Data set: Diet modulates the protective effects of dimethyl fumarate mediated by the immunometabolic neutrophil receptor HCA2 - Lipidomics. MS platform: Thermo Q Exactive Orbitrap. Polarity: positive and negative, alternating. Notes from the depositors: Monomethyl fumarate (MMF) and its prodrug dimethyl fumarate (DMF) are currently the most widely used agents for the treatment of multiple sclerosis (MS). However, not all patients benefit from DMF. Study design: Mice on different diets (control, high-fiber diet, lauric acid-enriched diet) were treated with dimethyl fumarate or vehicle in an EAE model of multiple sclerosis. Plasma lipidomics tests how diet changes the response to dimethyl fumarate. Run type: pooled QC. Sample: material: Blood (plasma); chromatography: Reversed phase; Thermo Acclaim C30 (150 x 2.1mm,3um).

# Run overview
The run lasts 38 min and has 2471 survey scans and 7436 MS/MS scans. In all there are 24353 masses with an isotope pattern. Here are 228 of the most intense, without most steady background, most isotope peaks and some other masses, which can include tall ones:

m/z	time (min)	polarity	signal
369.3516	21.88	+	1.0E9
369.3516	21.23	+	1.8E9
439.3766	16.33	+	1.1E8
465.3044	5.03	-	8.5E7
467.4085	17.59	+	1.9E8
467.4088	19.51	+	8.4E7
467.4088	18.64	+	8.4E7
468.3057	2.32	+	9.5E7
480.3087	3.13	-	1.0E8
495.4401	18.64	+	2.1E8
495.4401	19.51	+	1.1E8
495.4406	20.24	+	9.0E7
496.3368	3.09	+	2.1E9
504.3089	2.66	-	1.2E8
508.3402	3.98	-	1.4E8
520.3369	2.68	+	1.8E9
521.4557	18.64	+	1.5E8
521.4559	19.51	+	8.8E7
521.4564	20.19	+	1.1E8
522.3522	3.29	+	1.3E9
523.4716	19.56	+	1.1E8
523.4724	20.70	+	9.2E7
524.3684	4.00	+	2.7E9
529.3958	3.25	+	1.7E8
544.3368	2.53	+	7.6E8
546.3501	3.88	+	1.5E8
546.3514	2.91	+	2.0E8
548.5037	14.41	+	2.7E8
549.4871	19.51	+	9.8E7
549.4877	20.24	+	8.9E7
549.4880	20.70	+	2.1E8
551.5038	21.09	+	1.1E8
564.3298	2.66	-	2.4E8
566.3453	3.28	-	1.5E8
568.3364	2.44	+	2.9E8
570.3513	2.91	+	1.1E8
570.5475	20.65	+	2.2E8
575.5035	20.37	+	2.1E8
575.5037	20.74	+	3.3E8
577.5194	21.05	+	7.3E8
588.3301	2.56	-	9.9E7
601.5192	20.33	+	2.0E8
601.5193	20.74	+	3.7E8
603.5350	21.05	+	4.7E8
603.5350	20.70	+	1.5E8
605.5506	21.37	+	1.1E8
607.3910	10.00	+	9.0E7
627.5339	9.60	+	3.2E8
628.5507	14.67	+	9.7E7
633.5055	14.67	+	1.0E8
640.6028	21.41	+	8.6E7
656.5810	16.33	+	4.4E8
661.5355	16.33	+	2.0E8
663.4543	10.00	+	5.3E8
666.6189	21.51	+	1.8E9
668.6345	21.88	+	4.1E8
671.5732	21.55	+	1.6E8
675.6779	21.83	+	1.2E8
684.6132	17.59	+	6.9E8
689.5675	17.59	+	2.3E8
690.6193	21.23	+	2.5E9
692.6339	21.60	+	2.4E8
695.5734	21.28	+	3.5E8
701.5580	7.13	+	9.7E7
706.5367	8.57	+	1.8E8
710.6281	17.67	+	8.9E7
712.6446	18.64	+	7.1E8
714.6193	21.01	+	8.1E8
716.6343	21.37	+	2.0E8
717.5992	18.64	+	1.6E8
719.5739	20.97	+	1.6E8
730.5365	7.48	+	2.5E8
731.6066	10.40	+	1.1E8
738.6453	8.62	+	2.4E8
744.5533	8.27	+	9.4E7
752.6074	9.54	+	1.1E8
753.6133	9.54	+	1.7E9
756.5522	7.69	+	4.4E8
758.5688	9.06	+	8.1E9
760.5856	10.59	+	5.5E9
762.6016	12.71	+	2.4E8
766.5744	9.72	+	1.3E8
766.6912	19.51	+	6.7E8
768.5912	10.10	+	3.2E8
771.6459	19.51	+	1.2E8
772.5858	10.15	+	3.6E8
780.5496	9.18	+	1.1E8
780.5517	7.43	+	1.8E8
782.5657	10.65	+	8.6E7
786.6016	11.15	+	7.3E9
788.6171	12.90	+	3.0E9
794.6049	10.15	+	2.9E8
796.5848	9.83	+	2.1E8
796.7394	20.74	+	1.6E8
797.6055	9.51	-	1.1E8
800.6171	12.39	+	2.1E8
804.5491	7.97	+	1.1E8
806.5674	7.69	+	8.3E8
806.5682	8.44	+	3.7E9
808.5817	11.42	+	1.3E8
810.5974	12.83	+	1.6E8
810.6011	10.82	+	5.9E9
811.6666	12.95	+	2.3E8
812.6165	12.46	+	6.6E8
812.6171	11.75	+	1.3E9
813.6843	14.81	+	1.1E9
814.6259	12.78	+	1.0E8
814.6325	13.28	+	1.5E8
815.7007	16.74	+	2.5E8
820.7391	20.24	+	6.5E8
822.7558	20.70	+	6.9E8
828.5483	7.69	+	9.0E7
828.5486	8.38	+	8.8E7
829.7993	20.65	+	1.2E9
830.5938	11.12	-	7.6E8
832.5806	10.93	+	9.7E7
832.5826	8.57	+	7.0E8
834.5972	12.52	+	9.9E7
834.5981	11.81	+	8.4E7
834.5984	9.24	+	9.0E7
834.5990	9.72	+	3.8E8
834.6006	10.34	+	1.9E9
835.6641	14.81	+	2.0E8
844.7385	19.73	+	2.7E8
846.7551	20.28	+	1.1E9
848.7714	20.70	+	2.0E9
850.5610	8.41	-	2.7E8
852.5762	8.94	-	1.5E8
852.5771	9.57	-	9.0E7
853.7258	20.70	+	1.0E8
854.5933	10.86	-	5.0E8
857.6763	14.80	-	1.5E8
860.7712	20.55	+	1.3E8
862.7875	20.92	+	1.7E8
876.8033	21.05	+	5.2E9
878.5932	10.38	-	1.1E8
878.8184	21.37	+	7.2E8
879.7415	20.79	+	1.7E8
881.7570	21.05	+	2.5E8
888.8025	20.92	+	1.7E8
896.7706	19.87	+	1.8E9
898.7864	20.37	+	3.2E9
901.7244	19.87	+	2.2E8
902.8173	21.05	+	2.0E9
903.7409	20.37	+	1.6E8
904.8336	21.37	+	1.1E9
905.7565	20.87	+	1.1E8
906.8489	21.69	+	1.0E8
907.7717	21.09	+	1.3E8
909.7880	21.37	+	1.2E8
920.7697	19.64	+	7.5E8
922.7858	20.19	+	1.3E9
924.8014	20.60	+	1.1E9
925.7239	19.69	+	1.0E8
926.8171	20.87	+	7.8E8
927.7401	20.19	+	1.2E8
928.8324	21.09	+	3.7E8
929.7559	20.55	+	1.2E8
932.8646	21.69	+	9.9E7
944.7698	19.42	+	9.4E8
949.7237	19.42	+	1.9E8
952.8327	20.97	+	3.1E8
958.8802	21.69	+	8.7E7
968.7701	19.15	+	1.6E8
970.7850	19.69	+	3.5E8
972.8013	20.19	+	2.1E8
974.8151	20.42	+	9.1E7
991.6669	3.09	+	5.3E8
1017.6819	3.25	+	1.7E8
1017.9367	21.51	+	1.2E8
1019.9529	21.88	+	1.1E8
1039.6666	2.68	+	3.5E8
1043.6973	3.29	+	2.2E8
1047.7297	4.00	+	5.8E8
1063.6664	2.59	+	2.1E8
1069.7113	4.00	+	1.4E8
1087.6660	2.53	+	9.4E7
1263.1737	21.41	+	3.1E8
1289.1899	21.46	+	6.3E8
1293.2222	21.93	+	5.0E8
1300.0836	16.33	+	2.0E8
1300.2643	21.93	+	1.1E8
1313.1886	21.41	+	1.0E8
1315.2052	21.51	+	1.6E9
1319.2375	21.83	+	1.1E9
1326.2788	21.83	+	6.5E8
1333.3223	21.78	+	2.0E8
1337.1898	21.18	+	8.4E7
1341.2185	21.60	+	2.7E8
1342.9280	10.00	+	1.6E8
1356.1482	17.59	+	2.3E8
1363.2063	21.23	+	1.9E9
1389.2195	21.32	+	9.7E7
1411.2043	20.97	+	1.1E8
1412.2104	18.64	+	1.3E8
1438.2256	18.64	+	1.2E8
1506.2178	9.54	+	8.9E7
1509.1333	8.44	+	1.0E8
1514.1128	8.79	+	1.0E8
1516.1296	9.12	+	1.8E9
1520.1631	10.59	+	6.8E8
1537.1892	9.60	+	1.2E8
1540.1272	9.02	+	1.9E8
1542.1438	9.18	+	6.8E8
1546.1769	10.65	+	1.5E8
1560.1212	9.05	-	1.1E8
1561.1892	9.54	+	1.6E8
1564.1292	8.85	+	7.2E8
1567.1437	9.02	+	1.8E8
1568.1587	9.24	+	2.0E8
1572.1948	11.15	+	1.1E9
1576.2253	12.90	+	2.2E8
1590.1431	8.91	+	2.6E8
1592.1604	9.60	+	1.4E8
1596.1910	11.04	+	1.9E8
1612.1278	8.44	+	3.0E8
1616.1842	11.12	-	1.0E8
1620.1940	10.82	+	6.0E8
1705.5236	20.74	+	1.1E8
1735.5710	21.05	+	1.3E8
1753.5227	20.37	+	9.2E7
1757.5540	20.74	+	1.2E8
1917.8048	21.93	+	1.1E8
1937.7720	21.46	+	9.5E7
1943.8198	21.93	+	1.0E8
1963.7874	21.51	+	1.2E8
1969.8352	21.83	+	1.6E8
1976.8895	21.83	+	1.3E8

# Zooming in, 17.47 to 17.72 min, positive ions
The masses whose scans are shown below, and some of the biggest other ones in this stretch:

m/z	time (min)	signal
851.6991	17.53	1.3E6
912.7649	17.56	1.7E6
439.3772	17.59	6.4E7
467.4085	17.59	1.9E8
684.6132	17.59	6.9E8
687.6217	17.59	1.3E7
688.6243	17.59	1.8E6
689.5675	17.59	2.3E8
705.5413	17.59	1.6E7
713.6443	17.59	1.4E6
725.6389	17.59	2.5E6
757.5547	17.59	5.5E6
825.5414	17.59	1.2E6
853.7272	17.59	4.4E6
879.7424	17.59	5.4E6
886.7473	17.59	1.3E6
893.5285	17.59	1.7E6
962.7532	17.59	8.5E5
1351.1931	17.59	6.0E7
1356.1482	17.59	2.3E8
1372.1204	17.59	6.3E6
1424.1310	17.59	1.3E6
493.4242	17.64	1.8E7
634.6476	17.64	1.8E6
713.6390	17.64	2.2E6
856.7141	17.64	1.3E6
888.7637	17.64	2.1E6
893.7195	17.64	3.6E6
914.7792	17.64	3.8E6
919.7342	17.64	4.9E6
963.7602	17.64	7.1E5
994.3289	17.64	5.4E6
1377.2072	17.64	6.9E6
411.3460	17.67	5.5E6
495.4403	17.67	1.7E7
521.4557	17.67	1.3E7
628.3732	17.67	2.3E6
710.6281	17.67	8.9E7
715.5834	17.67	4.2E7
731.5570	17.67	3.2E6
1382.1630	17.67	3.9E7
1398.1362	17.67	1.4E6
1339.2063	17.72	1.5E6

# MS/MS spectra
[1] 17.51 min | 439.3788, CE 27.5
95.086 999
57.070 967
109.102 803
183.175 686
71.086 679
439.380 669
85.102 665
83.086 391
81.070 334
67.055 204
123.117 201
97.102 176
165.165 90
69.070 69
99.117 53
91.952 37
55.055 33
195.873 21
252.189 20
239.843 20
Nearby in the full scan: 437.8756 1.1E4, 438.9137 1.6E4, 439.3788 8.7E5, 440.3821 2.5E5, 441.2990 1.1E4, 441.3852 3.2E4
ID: The ion is C27H51O4+. Confidence 0.99. Class: Glycerolipids.

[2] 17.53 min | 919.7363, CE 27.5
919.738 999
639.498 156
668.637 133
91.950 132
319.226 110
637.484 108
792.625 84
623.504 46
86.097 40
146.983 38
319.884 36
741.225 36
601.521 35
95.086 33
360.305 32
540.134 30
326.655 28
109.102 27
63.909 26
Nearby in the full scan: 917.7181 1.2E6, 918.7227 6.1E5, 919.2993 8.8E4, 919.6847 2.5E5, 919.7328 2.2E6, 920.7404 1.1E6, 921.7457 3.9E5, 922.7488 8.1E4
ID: By mass alone: 109.102 C8H13+, 95.086 C7H11+, 86.097 C5H12N+. Often a marker: 86.097 (leucine or isoleucine immonium); isomers are possible.

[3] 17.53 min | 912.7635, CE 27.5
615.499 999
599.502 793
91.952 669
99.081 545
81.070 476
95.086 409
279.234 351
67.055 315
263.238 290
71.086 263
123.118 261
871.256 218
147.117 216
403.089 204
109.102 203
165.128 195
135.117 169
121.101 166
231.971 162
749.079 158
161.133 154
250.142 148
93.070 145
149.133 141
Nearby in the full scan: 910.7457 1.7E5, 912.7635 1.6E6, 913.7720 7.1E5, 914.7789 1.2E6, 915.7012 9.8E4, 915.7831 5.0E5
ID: Tentative composition C57H102NO7+.

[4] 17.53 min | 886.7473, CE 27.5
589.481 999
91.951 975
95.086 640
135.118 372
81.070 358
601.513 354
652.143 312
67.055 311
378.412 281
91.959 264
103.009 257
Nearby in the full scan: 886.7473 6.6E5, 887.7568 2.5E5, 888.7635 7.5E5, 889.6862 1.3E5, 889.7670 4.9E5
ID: The ion is C55H100NO7+. Confidence 0.94. Class: Glycerolipids. This scan alone may not settle the call.

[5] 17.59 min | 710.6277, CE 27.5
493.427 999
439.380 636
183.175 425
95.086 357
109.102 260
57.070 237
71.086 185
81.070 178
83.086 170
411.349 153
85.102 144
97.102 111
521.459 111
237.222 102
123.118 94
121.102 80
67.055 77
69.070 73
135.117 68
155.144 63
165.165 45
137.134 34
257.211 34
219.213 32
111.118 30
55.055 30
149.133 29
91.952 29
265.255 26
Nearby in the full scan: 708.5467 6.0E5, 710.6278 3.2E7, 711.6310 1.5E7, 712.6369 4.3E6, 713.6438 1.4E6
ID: [M+NH4]+ of TG 40:1, C43H80O6 (rule-based lipid annotation).

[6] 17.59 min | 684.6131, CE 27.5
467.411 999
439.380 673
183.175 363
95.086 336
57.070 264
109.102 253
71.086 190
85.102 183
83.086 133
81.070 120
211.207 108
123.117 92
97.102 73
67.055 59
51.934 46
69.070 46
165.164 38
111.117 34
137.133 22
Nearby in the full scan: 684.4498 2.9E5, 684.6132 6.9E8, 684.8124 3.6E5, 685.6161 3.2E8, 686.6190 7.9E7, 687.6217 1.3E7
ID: Fragment formulas: 467.411 C29H55O4+, 439.380 C27H51O4+, 183.175 C12H23O+. Lipid: TG 38:0 (C41H78O6, [M+NH4]+).

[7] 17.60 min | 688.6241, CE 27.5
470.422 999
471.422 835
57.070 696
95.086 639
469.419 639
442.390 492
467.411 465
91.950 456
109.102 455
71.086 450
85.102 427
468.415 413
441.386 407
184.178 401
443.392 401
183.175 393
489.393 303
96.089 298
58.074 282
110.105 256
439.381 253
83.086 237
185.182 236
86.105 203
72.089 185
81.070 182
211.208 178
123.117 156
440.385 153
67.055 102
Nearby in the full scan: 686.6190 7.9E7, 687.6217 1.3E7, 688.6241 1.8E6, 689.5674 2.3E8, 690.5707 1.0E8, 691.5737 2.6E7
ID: Ranked ion formulas (unconfirmed): C44H82NO4+ 0.48. By mass alone: 109.102 C8H13+, 95.086 C7H11+, 85.102 C6H13+, 71.086 C5H11+, 57.070 C4H9+.

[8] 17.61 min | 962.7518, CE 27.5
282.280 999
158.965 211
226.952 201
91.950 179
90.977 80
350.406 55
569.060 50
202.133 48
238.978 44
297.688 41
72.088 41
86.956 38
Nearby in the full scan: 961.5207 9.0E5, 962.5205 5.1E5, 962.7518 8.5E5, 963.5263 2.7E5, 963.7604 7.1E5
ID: Tentative composition C57H105NO8P+. This scan alone may not settle the call. Confidence 0.70.
Ranked candidates for C57H104NO8P [M+H]+:
CCC=CCC=CCC=CCC=CCCCCC(=O)OC(COC=CCCCCCCCCCCCCCCCC)COP(=O)(O)OCCNC(=O)CCCCCCCCCCCCCCC (0.08)
CCC=CCC=CCC=CCC=CCCCCCCC(=O)OC(COC=CCCCCCCCCCCCCCC)COP(=O)(O)OCCNC(=O)CCCCCCCCCCCCCCC (0.03)
CCC=CCC=CCC=CCCCCCCCC(=O)OC(COC=CCCCCCCCCCCC=CCCCC)COP(=O)(O)OCCNC(=O)CCCCCCCCCCCCCCC (0.03)
CCCCCC=CCC=CCC=CCC=CCCCCCC(=O)OC(COC=CCCCCCCCCCCCC)COP(=O)(O)OCCNC(=O)CCCCCCCCCCCCCCC (0.03)
CCCCCC=CCC=CCC=CCC=CCC=CCCCCCCCCCCCCCCCCC(=O)OCC(O)COP(=O)(O)OCCNC(=O)CCCCCCCCCCCCCCC (0.03)
something else (0.80)

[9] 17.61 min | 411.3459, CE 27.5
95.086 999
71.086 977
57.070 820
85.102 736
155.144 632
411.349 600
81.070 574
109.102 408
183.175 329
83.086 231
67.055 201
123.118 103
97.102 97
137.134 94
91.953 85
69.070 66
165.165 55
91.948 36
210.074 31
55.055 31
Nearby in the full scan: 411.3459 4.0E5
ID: Tentative composition C25H47O4+.

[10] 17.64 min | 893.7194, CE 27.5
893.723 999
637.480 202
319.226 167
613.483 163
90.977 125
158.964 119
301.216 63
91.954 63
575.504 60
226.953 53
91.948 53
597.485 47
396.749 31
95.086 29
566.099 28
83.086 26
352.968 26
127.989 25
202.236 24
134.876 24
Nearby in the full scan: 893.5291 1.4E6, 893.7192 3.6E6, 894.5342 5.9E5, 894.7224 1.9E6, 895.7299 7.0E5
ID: Tentative composition C55H98NaO7+.

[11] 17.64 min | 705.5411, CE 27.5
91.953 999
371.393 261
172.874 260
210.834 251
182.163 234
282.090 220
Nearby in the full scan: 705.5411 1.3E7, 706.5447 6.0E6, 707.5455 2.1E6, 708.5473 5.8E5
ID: Elutes with scan 6, and together they fit one molecule, C41H78O6, as [M+NH4]+ there and [M+K]+ here. That would make the ion C41H78KO6+.

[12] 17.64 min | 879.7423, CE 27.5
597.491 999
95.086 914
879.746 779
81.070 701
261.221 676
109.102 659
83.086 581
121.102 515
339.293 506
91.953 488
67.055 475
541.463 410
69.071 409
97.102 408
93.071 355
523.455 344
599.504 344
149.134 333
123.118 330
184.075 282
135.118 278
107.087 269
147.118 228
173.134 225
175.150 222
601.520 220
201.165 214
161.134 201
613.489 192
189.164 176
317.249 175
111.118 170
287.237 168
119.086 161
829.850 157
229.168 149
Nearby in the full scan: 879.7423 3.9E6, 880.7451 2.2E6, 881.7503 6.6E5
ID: Likely formula C57H98O6 ([M+H]+, ion C57H99O6+). Confidence 0.97. Class: Glycerolipids.

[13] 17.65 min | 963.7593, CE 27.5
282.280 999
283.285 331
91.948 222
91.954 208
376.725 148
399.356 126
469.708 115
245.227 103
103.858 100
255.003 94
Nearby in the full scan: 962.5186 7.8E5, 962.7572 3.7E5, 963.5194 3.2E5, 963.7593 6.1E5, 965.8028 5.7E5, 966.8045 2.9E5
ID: Tentative composition C57H105NO8P+. What was isolated is the M+1 isotope of that ion.

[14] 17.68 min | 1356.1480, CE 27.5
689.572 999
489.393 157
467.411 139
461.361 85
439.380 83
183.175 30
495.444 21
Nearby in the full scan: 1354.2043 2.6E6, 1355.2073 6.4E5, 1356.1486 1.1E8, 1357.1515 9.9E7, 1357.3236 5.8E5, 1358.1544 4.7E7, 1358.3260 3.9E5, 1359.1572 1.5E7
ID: Elutes with scan 6, and together they fit one molecule, C41H78O6, as [M+NH4]+ there and [2M+Na]+ here. So this ion is probably C82H156NaO12+.

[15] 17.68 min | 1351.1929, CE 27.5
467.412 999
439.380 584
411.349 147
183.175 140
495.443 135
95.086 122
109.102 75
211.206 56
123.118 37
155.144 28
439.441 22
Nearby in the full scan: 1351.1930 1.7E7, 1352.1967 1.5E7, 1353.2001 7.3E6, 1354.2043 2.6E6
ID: Elutes with scan 6, and together they fit one molecule, C41H78O6, as [M+NH4]+ there and [2M+NH4]+ here. That would make the ion C82H160NO12+.

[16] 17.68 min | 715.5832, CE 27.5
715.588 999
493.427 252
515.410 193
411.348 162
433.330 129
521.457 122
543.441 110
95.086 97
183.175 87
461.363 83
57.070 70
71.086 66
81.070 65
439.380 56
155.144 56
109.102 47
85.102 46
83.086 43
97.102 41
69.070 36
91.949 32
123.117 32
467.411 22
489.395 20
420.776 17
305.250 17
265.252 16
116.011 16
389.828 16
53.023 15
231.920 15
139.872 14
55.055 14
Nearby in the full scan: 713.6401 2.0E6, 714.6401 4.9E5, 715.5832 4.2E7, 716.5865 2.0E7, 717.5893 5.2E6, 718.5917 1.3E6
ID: Appears at about the same time as scan 5, and the two masses fit one molecule, C43H80O6, as [M+NH4]+ there and [M+Na]+ here. So this ion is probably C43H80NaO6+.

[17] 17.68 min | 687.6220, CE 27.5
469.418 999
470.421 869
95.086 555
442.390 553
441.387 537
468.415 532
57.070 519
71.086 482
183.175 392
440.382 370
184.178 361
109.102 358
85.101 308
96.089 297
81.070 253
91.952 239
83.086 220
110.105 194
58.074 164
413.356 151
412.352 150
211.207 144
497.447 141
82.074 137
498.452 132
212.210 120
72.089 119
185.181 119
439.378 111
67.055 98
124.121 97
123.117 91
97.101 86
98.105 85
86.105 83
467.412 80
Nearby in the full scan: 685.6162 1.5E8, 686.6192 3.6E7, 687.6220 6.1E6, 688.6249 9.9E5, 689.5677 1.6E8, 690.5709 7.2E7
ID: By mass alone: 109.102 C8H13+, 95.086 C7H11+, 85.101 C6H13+, 71.086 C5H11+, 57.070 C4H9+.

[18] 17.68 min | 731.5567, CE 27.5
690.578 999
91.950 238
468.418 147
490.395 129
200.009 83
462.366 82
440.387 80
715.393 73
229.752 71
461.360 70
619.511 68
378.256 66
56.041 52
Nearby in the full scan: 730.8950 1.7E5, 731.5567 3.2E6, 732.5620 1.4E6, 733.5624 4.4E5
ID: Comes out with scan 5, and together they fit one molecule, C43H80O6, as [M+NH4]+ there and [M+K]+ here. So this ion is probably C43H80KO6+.

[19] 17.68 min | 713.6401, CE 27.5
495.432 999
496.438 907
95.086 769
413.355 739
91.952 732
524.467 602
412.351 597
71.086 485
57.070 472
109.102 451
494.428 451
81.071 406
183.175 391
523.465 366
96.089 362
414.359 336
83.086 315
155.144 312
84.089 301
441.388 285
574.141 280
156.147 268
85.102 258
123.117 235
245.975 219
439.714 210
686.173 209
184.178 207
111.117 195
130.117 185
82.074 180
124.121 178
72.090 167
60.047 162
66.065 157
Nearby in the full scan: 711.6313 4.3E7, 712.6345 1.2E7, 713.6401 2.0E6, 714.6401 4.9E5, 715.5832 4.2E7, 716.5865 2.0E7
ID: By mass alone: 109.102 C8H13+, 95.086 C7H11+, 81.071 C6H9+, 71.086 C5H11+, 57.070 C4H9+.

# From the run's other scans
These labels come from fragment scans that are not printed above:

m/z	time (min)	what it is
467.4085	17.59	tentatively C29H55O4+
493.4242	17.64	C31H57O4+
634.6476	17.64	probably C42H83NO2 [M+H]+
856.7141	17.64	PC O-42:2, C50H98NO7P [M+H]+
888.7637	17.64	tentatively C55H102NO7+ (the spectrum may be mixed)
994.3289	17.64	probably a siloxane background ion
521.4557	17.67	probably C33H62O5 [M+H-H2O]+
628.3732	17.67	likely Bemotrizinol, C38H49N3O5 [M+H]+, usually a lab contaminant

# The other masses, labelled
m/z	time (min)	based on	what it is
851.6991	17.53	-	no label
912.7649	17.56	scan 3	tentatively C57H102NO7+
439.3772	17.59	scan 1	C27H51O4+
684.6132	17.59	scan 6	TG 38:0, C41H78O6 [M+NH4]+
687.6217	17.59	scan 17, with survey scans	probably an isotope peak of 684.6132
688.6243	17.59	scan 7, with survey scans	probably an isotope peak of 684.6132
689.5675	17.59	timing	probably [M+Na]+ of the molecule that gives 684.6132 (TG 38:0)
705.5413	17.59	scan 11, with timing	probably [M+K]+ of the molecule that gives 684.6132 (TG 38:0)
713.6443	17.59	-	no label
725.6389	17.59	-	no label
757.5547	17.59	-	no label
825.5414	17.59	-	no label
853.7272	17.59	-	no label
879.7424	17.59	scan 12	probably C57H98O6 [M+H]+
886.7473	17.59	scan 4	probably C55H100NO7+
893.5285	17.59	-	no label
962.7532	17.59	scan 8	tentatively C57H105NO8P+
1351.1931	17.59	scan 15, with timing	probably [2M+NH4]+ of the molecule that gives 684.6132 (TG 38:0)
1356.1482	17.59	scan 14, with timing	probably [2M+Na]+ of the molecule that gives 684.6132 (TG 38:0)
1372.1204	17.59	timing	probably [2M+K]+ of the molecule that gives 684.6132 (TG 38:0)
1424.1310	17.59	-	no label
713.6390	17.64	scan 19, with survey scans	probably an isotope peak of 710.6281
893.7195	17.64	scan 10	tentatively C55H98NaO7+
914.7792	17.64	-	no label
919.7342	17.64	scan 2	no label
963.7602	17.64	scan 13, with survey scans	probably an isotope peak of 962.7532
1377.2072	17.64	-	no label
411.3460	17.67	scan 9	tentatively C25H47O4+
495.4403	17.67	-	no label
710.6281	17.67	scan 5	TG 40:1, C43H80O6 [M+NH4]+
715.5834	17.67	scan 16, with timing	probably [M+Na]+ of the molecule that gives 710.6281 (TG 40:1)
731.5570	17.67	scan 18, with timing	probably [M+K]+ of the molecule that gives 710.6281 (TG 40:1)
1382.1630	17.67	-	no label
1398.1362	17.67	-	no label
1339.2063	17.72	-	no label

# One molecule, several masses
- At 17.59 min, 6 masses probably come from one molecule, TG 38:0 (C41H78O6): 684.6132 [M+NH4]+, 689.5675 [M+Na]+, 705.5413 [M+K]+, 1356.1482 [2M+Na]+, 1351.1931 [2M+NH4]+ and 1372.1204 [2M+K]+.
- At 17.67 min, 3 masses probably come from one molecule, TG 40:1 (C43H80O6): 710.6281 [M+NH4]+, 715.5834 [M+Na]+ and 731.5570 [M+K]+.